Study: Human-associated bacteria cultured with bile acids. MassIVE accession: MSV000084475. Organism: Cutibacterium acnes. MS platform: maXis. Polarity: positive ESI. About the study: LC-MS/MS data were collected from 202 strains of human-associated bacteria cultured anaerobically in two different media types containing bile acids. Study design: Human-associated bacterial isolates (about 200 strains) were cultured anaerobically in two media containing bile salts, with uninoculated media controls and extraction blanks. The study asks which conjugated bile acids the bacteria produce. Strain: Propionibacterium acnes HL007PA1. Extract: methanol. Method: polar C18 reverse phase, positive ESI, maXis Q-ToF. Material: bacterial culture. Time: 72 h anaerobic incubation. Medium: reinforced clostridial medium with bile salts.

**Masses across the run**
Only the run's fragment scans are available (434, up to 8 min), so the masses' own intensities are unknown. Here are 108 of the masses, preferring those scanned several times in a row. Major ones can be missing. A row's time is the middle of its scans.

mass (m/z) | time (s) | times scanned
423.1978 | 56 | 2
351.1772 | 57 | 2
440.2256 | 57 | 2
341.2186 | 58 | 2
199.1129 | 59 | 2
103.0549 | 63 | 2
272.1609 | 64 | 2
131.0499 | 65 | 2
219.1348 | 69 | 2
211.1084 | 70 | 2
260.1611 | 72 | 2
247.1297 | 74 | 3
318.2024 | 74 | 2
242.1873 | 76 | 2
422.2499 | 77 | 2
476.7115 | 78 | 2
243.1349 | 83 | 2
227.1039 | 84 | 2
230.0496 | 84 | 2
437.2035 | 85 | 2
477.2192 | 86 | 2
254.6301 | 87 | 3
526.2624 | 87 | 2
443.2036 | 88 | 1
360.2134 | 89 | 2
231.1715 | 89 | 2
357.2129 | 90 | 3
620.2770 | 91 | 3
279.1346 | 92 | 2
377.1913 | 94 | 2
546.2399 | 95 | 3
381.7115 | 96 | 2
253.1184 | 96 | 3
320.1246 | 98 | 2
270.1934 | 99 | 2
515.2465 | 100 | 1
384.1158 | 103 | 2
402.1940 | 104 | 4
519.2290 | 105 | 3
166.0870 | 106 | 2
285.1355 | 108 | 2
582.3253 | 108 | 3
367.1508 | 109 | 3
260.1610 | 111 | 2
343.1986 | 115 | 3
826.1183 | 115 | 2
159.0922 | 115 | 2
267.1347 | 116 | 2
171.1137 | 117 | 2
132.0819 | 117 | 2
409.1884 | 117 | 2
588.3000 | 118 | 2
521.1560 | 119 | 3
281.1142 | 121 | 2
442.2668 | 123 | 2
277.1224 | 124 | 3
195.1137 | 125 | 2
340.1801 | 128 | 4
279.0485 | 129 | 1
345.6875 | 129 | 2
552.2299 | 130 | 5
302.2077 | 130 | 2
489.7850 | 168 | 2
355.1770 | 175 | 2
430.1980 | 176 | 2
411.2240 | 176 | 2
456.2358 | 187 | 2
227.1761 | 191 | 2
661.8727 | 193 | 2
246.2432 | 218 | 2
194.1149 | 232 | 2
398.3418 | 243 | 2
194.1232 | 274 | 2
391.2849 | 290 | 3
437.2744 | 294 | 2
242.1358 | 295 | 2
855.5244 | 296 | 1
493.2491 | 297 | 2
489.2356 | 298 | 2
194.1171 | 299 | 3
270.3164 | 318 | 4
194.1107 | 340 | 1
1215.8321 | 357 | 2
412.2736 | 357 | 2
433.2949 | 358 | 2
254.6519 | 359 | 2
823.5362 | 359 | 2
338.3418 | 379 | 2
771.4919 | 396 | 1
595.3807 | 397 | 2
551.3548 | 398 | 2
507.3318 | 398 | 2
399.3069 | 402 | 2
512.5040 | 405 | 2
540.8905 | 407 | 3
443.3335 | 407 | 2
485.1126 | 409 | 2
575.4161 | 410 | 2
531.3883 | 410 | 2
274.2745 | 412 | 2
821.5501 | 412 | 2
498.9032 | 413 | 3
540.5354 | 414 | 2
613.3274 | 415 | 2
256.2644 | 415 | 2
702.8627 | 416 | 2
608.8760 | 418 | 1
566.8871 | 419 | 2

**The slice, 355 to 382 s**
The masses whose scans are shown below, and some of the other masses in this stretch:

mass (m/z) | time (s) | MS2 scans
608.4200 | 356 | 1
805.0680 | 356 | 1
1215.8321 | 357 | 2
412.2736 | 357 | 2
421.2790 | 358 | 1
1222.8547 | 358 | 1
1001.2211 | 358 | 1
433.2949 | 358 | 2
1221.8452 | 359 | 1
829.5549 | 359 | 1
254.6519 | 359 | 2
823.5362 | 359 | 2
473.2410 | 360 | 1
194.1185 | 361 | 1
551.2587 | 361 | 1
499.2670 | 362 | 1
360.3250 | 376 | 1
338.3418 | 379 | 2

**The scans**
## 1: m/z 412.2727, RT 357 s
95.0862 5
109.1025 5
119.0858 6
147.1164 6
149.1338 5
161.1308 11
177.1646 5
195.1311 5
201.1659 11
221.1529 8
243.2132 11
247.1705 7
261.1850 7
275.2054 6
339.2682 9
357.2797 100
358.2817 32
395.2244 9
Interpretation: By mass alone: 147.1164 C11H15+, 119.0858 C9H11+, 95.0862 C7H11+.

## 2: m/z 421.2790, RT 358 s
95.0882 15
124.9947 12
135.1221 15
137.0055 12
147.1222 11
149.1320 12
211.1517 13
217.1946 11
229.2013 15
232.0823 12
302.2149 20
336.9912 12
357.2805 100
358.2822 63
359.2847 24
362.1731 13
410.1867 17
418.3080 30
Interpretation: By mass alone: 149.1320 C11H17+.

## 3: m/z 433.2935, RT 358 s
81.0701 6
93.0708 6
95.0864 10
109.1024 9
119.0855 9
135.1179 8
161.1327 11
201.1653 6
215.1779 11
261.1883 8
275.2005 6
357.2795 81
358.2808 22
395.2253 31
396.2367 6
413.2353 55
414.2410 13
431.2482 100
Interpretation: Composition C24H42NaO5+; not identified further. This ion alone may not settle the call. Much of the strong signal is not assigned to this ion.

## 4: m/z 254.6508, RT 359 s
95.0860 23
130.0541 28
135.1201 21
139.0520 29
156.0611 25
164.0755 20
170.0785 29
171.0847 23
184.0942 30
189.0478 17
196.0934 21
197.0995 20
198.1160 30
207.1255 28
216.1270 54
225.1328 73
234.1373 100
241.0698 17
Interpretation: No confident match or formula.

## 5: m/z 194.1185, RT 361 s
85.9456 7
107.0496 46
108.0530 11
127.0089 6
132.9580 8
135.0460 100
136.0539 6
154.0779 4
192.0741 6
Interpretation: Ion formula probably C11H16NO2+. A better scan would help confirm this. Much of the strong signal is not assigned to this ion.

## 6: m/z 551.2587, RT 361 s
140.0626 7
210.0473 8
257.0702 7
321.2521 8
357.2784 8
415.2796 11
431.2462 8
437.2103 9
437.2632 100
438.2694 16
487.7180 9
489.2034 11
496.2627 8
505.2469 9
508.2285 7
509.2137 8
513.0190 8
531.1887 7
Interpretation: Ion formula probably C30H40NaO8+. A better scan would help confirm this.

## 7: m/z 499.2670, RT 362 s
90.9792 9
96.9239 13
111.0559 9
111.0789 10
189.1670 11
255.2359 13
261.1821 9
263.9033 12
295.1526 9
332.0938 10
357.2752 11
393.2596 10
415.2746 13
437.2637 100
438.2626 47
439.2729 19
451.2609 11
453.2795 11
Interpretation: Ion formula probably C27H40NaO7+.
Annotated peaks: 438.2626 C24H38O7+• | 437.2637 C26H38NaO4+ (loss of CH2O3) | 261.1821 C15H26NaO2+ | 111.0789 C5H12NaO+ | 90.9792 C3NaO2+

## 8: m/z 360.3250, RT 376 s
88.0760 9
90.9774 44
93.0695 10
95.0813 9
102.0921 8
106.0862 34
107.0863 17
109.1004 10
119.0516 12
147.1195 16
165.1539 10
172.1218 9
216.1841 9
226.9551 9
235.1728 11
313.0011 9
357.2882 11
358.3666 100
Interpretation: Ion formula probably C22H43NNaO+. This ion alone may not settle the call. Much of the strong signal is not assigned to this ion.

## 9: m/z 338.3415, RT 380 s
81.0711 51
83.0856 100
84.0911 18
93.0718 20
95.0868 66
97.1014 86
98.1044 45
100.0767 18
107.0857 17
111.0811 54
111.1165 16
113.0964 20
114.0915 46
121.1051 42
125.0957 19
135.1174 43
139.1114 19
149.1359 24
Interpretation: Tentatively the lipid FA 22:1 amide (C22H43NO, [M+H]+).
Annotated peaks: 139.1114 C9H15O+ | 135.1174 C10H15+ | 125.0957 C8H13O+ | 114.0915 C6H12NO+ | 113.0964 C7H13O+ | 111.1165 C8H15+ | 111.0811 C7H11O+ | 107.0857 C8H11+ | 97.1014 C7H13+ | 83.0856 C6H11+

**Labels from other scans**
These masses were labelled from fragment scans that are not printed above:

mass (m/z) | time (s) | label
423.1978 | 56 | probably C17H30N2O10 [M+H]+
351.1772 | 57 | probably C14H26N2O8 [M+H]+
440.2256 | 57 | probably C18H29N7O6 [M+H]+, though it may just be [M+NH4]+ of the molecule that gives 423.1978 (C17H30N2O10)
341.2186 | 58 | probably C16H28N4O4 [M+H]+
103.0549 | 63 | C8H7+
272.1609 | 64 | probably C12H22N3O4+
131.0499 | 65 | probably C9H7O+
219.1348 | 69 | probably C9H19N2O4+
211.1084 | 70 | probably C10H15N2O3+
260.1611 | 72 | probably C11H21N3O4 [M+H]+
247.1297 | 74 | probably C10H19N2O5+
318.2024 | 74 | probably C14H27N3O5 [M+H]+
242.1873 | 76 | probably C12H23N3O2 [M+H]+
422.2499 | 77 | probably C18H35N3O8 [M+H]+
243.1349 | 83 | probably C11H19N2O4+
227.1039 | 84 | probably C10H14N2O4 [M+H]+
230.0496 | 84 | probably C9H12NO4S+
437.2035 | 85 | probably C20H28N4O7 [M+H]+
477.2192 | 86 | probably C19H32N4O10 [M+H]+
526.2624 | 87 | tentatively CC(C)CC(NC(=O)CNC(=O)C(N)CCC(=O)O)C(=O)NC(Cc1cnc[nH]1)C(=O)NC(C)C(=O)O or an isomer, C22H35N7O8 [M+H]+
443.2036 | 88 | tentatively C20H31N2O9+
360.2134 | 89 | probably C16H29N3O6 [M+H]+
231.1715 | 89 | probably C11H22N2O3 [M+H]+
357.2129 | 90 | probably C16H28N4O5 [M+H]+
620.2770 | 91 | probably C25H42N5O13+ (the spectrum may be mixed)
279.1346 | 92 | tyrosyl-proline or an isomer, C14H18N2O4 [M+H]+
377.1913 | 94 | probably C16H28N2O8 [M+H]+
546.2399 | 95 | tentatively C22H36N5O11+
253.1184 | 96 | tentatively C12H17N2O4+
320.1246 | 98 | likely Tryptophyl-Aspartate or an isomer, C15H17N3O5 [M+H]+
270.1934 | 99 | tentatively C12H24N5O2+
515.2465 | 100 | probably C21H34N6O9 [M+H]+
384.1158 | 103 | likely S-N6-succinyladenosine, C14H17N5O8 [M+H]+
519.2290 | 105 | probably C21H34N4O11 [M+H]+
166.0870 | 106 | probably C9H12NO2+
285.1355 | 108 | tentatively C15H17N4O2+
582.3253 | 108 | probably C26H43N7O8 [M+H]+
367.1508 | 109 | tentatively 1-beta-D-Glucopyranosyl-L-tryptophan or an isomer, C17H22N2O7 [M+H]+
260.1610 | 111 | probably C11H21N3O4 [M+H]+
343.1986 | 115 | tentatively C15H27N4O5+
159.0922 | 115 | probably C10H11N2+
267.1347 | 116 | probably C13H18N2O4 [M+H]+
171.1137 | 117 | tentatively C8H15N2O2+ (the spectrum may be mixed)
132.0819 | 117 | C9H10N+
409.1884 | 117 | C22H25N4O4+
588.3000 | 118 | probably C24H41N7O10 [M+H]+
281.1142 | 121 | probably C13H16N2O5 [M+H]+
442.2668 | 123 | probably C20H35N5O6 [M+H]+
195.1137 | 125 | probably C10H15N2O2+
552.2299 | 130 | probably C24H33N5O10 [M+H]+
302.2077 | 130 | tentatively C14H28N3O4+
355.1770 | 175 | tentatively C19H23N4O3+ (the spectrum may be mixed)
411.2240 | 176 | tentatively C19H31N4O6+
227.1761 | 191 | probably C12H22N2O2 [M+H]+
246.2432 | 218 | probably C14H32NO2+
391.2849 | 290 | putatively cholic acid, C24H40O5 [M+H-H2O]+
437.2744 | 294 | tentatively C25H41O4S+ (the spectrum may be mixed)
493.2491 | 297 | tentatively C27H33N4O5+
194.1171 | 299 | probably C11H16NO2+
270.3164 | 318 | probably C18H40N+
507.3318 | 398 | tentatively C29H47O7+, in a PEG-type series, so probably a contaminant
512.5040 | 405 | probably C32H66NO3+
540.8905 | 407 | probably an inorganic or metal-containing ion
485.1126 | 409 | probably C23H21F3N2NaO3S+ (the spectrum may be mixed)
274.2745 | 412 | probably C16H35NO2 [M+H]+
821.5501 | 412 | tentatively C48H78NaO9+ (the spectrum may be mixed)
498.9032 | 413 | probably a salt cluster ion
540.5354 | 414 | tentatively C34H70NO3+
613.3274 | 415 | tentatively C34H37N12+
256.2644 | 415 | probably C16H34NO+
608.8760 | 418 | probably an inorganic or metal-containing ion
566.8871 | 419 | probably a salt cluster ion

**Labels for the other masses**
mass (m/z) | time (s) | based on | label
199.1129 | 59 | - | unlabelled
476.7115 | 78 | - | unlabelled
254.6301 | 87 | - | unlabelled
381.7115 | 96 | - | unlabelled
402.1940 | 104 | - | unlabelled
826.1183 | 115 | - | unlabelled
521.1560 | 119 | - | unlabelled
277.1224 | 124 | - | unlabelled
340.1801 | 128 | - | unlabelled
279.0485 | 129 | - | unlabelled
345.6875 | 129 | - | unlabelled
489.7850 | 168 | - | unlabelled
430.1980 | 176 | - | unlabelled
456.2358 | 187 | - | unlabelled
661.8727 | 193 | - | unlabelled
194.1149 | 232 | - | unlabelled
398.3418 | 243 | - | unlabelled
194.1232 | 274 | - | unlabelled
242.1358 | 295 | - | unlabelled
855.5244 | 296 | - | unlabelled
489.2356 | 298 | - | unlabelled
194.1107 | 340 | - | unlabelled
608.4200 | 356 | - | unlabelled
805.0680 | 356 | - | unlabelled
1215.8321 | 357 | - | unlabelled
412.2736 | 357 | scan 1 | unlabelled
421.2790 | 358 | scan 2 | unlabelled
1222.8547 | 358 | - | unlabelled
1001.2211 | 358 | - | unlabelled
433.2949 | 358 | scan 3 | probably C24H42NaO5+ (the spectrum may be mixed)
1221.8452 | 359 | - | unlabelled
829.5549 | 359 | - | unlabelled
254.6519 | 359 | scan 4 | unlabelled
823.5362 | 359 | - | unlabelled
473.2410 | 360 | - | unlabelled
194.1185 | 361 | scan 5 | tentatively C11H16NO2+ (the spectrum may be mixed)
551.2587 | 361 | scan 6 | tentatively C30H40NaO8+
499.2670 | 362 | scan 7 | tentatively C27H40NaO7+
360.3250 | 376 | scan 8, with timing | probably [M+Na]+ of the molecule that gives 338.3418 (tentatively FA 22:1 amide), usually a lab contaminant
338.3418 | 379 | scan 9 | tentatively FA 22:1 amide, C22H43NO [M+H]+, usually a lab contaminant
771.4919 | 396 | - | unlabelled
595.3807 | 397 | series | probably a PEG-type polymer or detergent, in a series with steps of C2H4O
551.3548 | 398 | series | probably a PEG-type polymer or detergent, in a series with steps of C2H4O
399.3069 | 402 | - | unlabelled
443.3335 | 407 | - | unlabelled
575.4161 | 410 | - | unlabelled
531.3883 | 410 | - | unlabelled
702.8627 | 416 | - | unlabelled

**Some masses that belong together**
- At 379 s, 2 masses probably come from one molecule, tentatively FA 22:1 amide (C22H43NO), usually a lab contaminant: 338.3418 [M+H]+ and 360.3250 [M+Na]+.